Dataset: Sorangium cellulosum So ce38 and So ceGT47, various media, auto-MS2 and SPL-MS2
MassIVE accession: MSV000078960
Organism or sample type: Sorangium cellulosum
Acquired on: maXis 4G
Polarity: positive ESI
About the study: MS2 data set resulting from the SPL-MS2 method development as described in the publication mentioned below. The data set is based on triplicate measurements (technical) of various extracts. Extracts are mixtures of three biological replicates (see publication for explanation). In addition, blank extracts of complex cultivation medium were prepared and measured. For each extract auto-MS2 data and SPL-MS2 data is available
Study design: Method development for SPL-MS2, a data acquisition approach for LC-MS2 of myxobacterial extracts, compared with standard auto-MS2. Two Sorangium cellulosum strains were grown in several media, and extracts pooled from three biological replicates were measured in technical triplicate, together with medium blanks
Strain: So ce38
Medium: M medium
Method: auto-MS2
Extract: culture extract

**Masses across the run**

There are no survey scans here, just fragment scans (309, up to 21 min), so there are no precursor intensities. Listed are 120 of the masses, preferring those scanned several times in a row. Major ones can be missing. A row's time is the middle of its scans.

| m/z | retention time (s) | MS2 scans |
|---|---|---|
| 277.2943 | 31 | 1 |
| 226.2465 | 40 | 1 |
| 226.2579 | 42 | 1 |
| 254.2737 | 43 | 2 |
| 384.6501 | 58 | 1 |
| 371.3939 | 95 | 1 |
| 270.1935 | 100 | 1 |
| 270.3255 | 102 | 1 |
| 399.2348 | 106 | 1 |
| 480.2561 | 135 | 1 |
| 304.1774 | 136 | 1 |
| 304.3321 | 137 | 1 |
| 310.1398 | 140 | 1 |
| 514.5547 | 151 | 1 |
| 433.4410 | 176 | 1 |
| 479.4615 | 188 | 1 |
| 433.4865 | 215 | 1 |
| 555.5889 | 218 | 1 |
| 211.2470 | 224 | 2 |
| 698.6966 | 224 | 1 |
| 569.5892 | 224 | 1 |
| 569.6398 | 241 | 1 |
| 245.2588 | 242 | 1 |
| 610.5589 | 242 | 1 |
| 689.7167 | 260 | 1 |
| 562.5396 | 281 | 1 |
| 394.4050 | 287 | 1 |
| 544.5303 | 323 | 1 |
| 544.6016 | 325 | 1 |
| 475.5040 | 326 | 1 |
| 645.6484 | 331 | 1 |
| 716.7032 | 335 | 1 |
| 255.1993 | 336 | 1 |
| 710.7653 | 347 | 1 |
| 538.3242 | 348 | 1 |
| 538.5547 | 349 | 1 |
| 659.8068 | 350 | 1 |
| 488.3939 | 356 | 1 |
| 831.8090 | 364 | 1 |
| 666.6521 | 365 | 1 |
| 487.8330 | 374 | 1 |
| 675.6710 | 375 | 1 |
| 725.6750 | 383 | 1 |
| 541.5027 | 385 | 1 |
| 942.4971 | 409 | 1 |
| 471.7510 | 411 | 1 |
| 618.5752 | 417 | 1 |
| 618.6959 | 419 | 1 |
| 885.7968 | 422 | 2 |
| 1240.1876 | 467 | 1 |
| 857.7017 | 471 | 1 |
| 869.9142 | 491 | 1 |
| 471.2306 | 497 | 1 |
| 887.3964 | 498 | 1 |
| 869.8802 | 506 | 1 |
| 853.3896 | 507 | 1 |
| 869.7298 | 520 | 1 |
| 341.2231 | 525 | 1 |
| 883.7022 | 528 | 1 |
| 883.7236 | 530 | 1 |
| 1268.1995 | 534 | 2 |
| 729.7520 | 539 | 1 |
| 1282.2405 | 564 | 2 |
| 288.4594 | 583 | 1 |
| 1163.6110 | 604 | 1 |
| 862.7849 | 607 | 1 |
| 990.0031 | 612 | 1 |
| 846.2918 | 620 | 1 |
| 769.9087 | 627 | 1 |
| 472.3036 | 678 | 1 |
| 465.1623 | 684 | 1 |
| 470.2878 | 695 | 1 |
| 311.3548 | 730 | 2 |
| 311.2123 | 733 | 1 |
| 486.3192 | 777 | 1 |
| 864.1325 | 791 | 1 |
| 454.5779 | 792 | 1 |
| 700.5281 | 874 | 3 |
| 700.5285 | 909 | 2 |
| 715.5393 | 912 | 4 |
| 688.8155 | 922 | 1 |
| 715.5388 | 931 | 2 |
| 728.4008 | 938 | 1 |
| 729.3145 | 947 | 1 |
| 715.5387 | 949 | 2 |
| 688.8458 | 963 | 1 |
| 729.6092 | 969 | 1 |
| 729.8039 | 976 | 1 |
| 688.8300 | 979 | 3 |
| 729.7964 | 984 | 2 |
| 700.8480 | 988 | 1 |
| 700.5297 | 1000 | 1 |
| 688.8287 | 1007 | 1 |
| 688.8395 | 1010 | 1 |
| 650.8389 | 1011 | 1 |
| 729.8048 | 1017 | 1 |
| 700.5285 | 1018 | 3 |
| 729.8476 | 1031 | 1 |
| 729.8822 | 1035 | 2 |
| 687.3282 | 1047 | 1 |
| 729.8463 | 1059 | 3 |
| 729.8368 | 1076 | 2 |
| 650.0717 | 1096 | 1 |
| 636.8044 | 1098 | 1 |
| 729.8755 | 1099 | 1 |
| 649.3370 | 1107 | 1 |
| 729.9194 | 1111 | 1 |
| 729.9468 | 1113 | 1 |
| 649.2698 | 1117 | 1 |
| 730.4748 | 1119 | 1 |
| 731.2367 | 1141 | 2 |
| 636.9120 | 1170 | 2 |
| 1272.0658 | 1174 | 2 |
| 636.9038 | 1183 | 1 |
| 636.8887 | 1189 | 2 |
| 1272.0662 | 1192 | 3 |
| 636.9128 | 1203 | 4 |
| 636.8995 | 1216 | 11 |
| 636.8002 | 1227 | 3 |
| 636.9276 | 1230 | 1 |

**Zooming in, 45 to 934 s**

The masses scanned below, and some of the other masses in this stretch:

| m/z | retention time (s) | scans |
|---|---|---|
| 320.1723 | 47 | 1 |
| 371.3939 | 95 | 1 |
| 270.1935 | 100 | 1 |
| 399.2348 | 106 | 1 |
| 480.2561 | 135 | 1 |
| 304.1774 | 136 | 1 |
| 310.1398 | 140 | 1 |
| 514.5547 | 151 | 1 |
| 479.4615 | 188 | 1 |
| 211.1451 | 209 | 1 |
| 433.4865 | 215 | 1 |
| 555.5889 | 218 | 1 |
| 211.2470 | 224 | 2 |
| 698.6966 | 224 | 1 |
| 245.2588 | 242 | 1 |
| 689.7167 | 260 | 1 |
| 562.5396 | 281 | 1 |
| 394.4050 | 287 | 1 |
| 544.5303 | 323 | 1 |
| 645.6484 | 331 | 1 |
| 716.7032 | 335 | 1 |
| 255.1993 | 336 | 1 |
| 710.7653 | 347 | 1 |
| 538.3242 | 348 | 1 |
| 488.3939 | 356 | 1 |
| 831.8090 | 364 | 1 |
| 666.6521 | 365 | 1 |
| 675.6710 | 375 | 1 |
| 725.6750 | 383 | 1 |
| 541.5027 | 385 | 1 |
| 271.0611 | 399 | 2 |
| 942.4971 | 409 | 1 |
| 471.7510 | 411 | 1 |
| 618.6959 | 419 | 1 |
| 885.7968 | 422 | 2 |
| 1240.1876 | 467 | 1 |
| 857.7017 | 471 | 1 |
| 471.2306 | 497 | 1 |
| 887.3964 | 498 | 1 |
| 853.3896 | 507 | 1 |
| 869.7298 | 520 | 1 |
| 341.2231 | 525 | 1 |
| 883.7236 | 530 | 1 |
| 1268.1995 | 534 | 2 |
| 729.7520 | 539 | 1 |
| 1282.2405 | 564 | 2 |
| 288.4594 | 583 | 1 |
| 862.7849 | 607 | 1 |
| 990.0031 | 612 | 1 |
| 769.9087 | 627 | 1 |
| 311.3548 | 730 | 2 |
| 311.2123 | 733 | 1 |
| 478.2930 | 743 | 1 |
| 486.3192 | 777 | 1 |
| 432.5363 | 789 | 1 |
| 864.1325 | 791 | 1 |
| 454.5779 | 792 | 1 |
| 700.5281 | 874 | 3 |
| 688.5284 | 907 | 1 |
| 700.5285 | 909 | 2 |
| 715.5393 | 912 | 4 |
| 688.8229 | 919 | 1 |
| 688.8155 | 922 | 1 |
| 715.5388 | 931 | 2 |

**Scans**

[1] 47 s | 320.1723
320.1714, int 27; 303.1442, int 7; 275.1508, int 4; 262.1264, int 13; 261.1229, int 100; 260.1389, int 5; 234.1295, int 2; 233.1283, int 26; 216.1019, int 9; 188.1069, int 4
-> [M+H]+ of C15H21N5O3; a weak lead is N=C(N)NCCCC1NC(=O)C(Cc2ccc(O)cc2)NC1=O or something close to it. Estimated probability 0.68. Class: Carboxylic acids and derivatives.
Peak assignments:
m/z 320.1714 C15H22N5O3+ precursor
m/z 303.1442 C15H19N4O3+ (NH3 lost)
m/z 261.1229 C14H17N2O3+ (CH5N3 lost)
m/z 260.1389 C14H18N3O2+ (CH4N2O lost)
m/z 233.1283 C13H17N2O2+ (C2H5N3O lost)
m/z 216.1019 C13H14NO2+

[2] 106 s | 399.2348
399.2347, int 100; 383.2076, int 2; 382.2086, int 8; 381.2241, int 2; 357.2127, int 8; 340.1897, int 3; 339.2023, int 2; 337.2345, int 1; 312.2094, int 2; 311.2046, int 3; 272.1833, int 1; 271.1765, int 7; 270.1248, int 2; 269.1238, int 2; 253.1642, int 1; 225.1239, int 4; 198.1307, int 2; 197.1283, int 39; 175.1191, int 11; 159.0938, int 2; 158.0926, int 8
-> Best ion formula, uncertain: C17H31N6O5+. Estimated probability 0.62.
Structure candidates for C17H30N6O5 [M+H]+, most likely first:
22% CC(C)CC(NC(=O)C1CCC(=O)N1)C(=O)NC(CCCN=C(N)N)C(=O)O
78% not listed
Peak assignments:
m/z 399.2347 C17H31N6O5+ precursor
m/z 382.2086 C17H28N5O5+ (NH3 lost)
m/z 381.2241 C17H29N6O4+ (H2O lost)
m/z 357.2127 C16H29N4O5+ (CH2N2 lost)
m/z 339.2023 C16H27N4O4+ (CH4N2O lost)
m/z 311.2046 C10H27N6O5+ (C7H4 lost)
m/z 271.1765 C12H23N4O3+
m/z 270.1248 C15H16N3O2+
m/z 269.1238 C11H17N4O4+
m/z 225.1239 C11H17N2O3+
m/z 197.1283 C10H17N2O2+
m/z 175.1191 C6H15N4O2+
m/z 158.0926 C6H12N3O2+

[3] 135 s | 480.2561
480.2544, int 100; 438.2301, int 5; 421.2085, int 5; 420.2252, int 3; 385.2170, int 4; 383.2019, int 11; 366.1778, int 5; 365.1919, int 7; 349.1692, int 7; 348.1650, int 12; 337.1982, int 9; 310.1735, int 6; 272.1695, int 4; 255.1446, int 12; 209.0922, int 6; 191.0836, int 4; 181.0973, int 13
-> Likely formula C21H33N7O6 ([M+H]+, ion C21H34N7O6+). Estimated probability 0.94. Class: Polypeptides.
Structure candidates for C21H33N7O6 [M+H]+, most likely first:
22% N=C(N)NCCCC(NC(=O)C1CCCN1C(=O)C1CCC(=O)N1)C(=O)N1CCCC1C(=O)O (in silico)
78% not listed
Peak assignments:
m/z 480.2544 C21H34N7O6+ precursor
m/z 421.2085 C20H29N4O6+ (CH5N3 lost)
m/z 420.2252 C20H30N5O5+ (CH4N2O lost)
m/z 385.2170 C16H29N6O5+ (C5H5NO lost)
m/z 383.2019 C16H27N6O5+ (C5H7NO lost)
m/z 366.1778 C16H24N5O5+
m/z 365.1919 C16H25N6O4+
m/z 349.1692 C11H23N7O6+•
m/z 310.1735 C10H24N5O6+
m/z 255.1446 C11H19N4O3+
m/z 209.0922 C10H13N2O3+
m/z 181.0973 C9H13N2O2+

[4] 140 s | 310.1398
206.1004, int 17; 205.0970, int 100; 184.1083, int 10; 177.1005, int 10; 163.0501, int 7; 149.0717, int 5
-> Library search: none. Formula candidates: C14H20N3O5+ 0.10.

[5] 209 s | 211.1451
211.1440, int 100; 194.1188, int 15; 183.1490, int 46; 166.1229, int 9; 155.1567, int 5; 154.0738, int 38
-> Best ion formula, uncertain: C11H19N2O2+. This spectrum alone may not be enough to confirm it. Estimated probability 0.57.
Peak assignments:
m/z 211.1440 C11H19N2O2+ precursor
m/z 194.1188 C11H16NO2+ (NH3 lost)
m/z 183.1490 C10H19N2O+ (CO lost)
m/z 166.1229 C10H16NO+ (CH3NO lost)
m/z 154.0738 C7H10N2O2+•

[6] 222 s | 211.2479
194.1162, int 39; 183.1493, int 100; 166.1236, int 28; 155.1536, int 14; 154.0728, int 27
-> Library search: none. Formula: undetermined.

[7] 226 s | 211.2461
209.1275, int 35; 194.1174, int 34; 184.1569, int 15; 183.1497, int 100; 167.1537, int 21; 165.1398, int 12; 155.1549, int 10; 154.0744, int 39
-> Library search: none. Formula: undetermined.

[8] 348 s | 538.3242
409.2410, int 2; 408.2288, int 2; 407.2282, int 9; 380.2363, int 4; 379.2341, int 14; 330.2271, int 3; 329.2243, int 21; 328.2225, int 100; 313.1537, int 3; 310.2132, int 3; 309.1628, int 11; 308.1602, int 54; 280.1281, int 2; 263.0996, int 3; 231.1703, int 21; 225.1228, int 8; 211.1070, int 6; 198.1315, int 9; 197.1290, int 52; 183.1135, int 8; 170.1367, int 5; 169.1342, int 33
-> Best ion formula, uncertain: C26H44N5O7+. Estimated probability 0.57.
Peak assignments:
m/z 407.2282 C20H31N4O5+
m/z 379.2341 C19H31N4O4+
m/z 328.2225 C16H30N3O4+
m/z 308.1602 C15H22N3O4+
m/z 231.1703 C11H23N2O3+
m/z 225.1228 C11H17N2O3+
m/z 211.1070 C10H15N2O3+
m/z 197.1290 C10H17N2O2+
m/z 183.1135 C9H15N2O2+
m/z 169.1342 C9H17N2O+

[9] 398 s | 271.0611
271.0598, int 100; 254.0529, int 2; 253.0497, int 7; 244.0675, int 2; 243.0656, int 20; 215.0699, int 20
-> Ion formula C15H11O5+; adduct and structure open. Estimated probability 0.96.
Peak assignments:
m/z 271.0598 C15H11O5+ precursor
m/z 253.0497 C15H9O4+ (H2O lost)
m/z 243.0656 C14H11O4+ (CO lost)
m/z 215.0699 C13H11O3+ (C2O2 lost)

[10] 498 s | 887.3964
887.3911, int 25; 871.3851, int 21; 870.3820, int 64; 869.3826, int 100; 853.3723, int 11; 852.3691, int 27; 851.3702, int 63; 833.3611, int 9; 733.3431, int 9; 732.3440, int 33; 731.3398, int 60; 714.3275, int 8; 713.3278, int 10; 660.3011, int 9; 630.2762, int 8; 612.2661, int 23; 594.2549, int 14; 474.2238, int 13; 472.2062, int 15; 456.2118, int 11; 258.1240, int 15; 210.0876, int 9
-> C44H54N8O12, seen as [M+H]+. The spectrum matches Microsclerodermin M, OC12CC(=O)N(C)CC(=O)NC(Cc3c[nH]c4ccccc34)C(=O)NCC(=O)NCC(O)CC(=O)NC(C(O)C(O)CC=CC=CC=Cc3ccccc3)C(O)C(=O)NC1CC(=O)N2 (MSI level 2). Regioisomers cannot be ruled out by MS2. Belongs to Organic acids and derivatives > Carboxylic acids and derivatives.
Peak assignments:
m/z 887.3911 C44H55N8O12+ precursor
m/z 869.3826 C44H53N8O11+ (H2O lost)
m/z 851.3702 C44H51N8O10+ (2 H2O lost)
m/z 833.3611 C44H49N8O9+ (3 H2O lost)
m/z 258.1240 C14H16N3O2+
m/z 210.0876 C9H12N3O3+

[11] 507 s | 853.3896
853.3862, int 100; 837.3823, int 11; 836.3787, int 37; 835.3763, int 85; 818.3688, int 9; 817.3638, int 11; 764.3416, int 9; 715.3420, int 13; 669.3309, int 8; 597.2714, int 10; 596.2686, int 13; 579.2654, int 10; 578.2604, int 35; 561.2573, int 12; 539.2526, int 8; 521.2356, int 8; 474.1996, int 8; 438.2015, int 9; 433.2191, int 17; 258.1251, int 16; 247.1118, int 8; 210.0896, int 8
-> Precursor ion composition C44H53N8O10+; no structure assigned.
Peak assignments:
m/z 853.3862 C44H53N8O10+ precursor
m/z 835.3763 C44H51N8O9+ (H2O lost)
m/z 818.3688 C44H50N8O8+•
m/z 817.3638 C44H49N8O8+ (2 H2O lost)
m/z 764.3416 C41H46N7O8+ (C3H7NO2 lost)

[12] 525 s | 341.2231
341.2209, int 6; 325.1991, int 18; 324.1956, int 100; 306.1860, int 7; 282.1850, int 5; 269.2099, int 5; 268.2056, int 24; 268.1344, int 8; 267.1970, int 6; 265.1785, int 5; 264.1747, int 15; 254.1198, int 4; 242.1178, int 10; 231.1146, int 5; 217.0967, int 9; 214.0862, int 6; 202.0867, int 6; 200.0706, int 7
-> Reads as calcium adduct ion (CaC17H35NO3+). Estimated probability 0.53.

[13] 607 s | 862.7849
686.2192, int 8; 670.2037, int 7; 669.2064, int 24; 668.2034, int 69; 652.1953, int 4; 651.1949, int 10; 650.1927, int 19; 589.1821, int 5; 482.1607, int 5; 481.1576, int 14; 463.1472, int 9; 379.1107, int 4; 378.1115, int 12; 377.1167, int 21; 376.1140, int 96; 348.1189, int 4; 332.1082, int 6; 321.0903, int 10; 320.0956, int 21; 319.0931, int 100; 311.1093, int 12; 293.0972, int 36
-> Best ion formula, uncertain: C54H104NO6+. Much of the strong signal is not assigned to this ion.

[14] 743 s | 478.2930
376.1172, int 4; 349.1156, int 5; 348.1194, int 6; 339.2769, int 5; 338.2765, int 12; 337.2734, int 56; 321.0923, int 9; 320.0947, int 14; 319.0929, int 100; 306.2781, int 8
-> Lipid: LPE 18:2 (C23H44NO7P, [M+H]+). Double-bond position and branching are not determined.
Peak assignments:
m/z 337.2734 C21H37O3+
m/z 306.2781 C20H36NO+

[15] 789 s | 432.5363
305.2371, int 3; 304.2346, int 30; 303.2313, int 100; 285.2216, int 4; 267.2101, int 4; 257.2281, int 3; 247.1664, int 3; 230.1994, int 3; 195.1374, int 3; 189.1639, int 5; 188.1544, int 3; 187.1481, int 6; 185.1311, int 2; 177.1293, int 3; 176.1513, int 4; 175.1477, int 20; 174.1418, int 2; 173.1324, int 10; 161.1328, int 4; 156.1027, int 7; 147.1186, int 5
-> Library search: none. Formula: undetermined. Low-mass fragments fit 173.1324 C13H17+, 156.1027 C8H14NO2+.

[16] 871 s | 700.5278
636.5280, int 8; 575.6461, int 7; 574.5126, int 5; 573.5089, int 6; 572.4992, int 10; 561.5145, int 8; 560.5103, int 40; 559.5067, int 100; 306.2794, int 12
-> Likely formula C39H74NO7P ([M+H]+, ion C39H75NO7P+). Estimated probability 0.97. Class: Glycerophospholipids.
Peak assignments:
m/z 559.5067 C37H67O3+
m/z 306.2794 C20H36NO+

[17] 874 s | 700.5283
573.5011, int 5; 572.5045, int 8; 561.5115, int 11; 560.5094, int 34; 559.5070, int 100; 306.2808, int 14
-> Likely formula C39H74NO7P ([M+H]+, ion C39H75NO7P+). Estimated probability 0.98. Class: Glycerophospholipids.
Peak assignments:
m/z 573.5011 C34H70O4P+
m/z 572.5045 C37H66NO3+
m/z 559.5070 C37H67O3+
m/z 306.2808 C20H36NO+

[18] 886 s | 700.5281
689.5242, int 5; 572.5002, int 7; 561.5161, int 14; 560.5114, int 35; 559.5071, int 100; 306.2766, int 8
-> Ion formula C39H75NO7P+; adduct and structure open. Estimated probability 0.98. Class: Glycerophospholipids.
Peak assignments:
m/z 559.5071 C37H67O3+
m/z 306.2766 C20H36NO+

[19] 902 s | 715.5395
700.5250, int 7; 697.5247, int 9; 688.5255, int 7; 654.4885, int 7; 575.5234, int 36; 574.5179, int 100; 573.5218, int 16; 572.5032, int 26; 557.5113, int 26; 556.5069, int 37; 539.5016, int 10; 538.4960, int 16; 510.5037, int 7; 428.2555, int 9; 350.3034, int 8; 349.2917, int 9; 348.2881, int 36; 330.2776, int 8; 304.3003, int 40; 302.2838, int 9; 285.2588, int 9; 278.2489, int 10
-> Likely formula C39H75N2O7P ([M+H]+, ion C39H76N2O7P+). Estimated probability 0.87.
Peak assignments:
m/z 697.5247 C39H74N2O6P+ (H2O lost)
m/z 688.5255 C38H75NO7P+ (HCN lost)
m/z 654.4885 C37H69NO6P+ (C2H7NO lost)
m/z 574.5179 C37H68NO3+
m/z 572.5032 C37H66NO3+
m/z 556.5069 C37H66NO2+
m/z 539.5016 C34H67O4+
m/z 538.4960 C37H64NO+
m/z 510.5037 C36H64N+
m/z 428.2555 C22H39NO5P+
m/z 350.3034 C22H40NO2+
m/z 348.2881 C22H38NO2+
m/z 330.2776 C22H36NO+
m/z 304.3003 C21H38N+
m/z 302.2838 C21H36N+
m/z 285.2588 C21H33+
m/z 278.2489 C18H32NO+

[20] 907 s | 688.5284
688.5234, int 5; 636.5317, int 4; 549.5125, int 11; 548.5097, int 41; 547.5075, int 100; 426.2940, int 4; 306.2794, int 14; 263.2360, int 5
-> Likely formula C38H74NO7P ([M+H]+, ion C38H75NO7P+). Estimated probability 0.99. Class: Glycerophospholipids.
Peak assignments:
m/z 688.5234 C38H75NO7P+ precursor
m/z 547.5075 C36H67O3+
m/z 306.2794 C20H36NO+
m/z 263.2360 C18H31O+

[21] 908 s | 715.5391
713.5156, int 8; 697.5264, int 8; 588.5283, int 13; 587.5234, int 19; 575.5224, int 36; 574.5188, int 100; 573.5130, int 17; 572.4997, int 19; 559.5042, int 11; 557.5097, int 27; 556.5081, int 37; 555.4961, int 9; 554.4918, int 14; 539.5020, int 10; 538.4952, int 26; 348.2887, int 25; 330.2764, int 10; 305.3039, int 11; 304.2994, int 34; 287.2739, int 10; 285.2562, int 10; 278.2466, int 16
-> Likely formula C39H75N2O7P ([M+H]+, ion C39H76N2O7P+). Estimated probability 0.88.
Peak assignments:
m/z 697.5264 C39H74N2O6P+ (H2O lost)
m/z 574.5188 C37H68NO3+
m/z 556.5081 C37H66NO2+
m/z 554.4918 C37H64NO2+
m/z 348.2887 C22H38NO2+
m/z 304.2994 C21H38N+
m/z 287.2739 C21H35+
m/z 285.2562 C21H33+
m/z 278.2466 C18H32NO+

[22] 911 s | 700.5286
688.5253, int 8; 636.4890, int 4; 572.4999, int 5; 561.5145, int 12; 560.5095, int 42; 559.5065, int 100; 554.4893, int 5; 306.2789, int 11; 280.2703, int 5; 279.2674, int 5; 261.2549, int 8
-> Likely formula C39H74NO7P ([M+H]+, ion C39H75NO7P+). Estimated probability 0.97. Class: Glycerophospholipids.
Peak assignments:
m/z 559.5065 C37H67O3+
m/z 306.2789 C20H36NO+
m/z 279.2674 C19H35O+

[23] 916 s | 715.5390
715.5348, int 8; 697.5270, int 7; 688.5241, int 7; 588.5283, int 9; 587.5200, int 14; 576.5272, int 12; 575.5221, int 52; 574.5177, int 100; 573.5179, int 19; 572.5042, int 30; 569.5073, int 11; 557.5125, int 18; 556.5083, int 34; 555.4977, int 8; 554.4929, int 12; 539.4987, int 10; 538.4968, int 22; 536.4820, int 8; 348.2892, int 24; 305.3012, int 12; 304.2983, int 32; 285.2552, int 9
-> Likely formula C39H75N2O7P ([M+H]+, ion C39H76N2O7P+). Estimated probability 0.87.
Peak assignments:
m/z 715.5348 C39H76N2O7P+ precursor
m/z 697.5270 C39H74N2O6P+ (H2O lost)
m/z 688.5241 C38H75NO7P+ (HCN lost)
m/z 574.5177 C37H68NO3+
m/z 572.5042 C37H66NO3+
m/z 556.5083 C37H66NO2+
m/z 554.4929 C37H64NO2+
m/z 538.4968 C37H64NO+
m/z 348.2892 C22H38NO2+
m/z 304.2983 C21H38N+
m/z 285.2552 C16H33N2O2+

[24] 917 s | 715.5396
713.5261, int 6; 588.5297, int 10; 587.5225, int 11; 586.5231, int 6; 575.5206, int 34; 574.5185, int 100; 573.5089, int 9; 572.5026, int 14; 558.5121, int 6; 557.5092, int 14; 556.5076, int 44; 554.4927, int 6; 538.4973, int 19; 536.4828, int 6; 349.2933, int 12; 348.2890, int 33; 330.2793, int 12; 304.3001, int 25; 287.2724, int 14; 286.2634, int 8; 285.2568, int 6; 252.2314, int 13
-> Likely formula C39H75N2O7P ([M+H]+, ion C39H76N2O7P+). Estimated probability 0.87.
Peak assignments:
m/z 586.5231 C38H68NO3+
m/z 574.5185 C37H68NO3+
m/z 572.5026 C37H66NO3+
m/z 556.5076 C37H66NO2+
m/z 554.4927 C37H64NO2+
m/z 538.4973 C37H64NO+
m/z 348.2890 C22H38NO2+
m/z 330.2793 C22H36NO+
m/z 304.3001 C21H38N+
m/z 287.2724 C21H35+
m/z 285.2568 C21H33+
m/z 252.2314 C16H30NO+

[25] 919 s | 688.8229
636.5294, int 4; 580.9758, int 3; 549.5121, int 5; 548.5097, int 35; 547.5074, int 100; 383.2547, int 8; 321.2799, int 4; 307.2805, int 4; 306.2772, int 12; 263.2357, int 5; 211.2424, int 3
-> Likely inorganic or metal-containing ion. Estimated probability 0.80.

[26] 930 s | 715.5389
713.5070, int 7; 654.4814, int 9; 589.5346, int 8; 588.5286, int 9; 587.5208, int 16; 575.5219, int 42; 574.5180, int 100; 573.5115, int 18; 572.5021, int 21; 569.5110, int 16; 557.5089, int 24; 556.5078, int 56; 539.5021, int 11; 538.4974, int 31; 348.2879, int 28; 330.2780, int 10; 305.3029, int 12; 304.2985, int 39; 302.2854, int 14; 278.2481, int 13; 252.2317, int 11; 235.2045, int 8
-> Likely formula C39H75N2O7P ([M+H]+, ion C39H76N2O7P+). Estimated probability 0.88.
Peak assignments:
m/z 654.4814 C37H69NO6P+ (C2H7NO lost)
m/z 574.5180 C37H68NO3+
m/z 572.5021 C37H66NO3+
m/z 556.5078 C37H66NO2+
m/z 538.4974 C37H64NO+
m/z 348.2879 C22H38NO2+
m/z 330.2780 C22H36NO+
m/z 304.2985 C21H38N+
m/z 302.2854 C21H36N+
m/z 278.2481 C18H32NO+
m/z 252.2317 C16H30NO+
m/z 235.2045 C16H27O+

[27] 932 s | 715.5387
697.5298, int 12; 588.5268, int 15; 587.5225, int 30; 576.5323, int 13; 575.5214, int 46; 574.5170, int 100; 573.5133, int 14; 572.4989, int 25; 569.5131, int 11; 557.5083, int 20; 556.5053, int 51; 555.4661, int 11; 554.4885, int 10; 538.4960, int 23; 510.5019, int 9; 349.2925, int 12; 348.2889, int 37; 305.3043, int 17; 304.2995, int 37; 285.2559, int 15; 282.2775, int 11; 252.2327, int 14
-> Likely formula C39H75N2O7P ([M+H]+, ion C39H76N2O7P+). Estimated probability 0.87.
Peak assignments:
m/z 697.5298 C39H74N2O6P+ (H2O lost)
m/z 576.5323 C37H70NO3+
m/z 574.5170 C37H68NO3+
m/z 538.4960 C37H64NO+
m/z 510.5019 C36H64N+
m/z 348.2889 C22H38NO2+
m/z 304.2995 C21H38N+
m/z 285.2559 C21H33+
m/z 282.2775 C18H36NO+
m/z 252.2327 C16H30NO+

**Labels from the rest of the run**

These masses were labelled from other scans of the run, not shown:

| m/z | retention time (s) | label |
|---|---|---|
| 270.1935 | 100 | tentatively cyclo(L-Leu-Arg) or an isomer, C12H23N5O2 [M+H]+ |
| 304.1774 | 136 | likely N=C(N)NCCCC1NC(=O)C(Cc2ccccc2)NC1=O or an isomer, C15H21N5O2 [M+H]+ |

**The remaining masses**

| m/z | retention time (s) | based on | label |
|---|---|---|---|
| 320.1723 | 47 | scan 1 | tentatively N=C(N)NCCCC1NC(=O)C(Cc2ccc(O)cc2)NC1=O or an isomer, C15H21N5O3 [M+H]+ |
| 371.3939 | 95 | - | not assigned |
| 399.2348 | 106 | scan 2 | tentatively C17H31N6O5+ |
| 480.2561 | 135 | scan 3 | probably C21H33N7O6 [M+H]+ |
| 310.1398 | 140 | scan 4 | not assigned |
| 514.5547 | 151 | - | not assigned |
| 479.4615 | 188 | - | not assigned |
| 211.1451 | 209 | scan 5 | tentatively C11H19N2O2+ |
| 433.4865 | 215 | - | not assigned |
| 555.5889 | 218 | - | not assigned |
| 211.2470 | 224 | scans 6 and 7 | not assigned |
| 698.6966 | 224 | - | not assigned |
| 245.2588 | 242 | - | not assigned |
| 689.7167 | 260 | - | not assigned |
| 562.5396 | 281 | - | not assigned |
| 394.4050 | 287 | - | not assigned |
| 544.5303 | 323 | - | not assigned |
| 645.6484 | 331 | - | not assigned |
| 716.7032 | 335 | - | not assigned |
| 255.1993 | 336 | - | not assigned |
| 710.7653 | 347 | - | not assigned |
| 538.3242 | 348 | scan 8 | tentatively C26H44N5O7+ |
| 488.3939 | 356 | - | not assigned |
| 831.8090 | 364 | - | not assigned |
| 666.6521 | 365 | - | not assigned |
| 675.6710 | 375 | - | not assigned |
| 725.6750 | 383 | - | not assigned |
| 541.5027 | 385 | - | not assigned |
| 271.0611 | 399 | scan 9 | C15H11O5+ |
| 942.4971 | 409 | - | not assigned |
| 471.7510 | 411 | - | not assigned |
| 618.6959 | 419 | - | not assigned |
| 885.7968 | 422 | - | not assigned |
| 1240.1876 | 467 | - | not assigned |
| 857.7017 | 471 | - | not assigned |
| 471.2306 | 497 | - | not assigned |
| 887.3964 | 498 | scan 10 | putatively Microsclerodermin M, C44H54N8O12 [M+H]+ |
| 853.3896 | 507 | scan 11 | C44H53N8O10+ |
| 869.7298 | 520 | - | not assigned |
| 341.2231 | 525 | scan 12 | probably a calcium adduct ion |
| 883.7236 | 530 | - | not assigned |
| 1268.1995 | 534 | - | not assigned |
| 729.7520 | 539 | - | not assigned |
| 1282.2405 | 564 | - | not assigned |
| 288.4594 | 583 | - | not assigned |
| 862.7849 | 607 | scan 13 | tentatively C54H104NO6+ (the spectrum may be mixed) |
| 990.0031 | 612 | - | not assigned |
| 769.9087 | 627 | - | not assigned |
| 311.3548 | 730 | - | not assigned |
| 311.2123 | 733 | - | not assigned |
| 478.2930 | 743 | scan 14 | LPE 18:2, C23H44NO7P [M+H]+ |
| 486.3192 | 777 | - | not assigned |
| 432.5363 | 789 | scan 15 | not assigned |
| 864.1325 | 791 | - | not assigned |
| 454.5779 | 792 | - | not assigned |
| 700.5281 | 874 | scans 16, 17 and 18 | probably C39H74NO7P [M+H]+ |
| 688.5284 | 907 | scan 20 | probably C38H74NO7P [M+H]+ |
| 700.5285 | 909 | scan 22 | probably C39H74NO7P [M+H]+ |
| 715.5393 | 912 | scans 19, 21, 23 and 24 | probably C39H75N2O7P [M+H]+ |
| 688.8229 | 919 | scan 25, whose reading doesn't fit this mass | not assigned |
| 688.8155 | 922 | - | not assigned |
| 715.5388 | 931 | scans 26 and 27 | probably C39H75N2O7P [M+H]+ |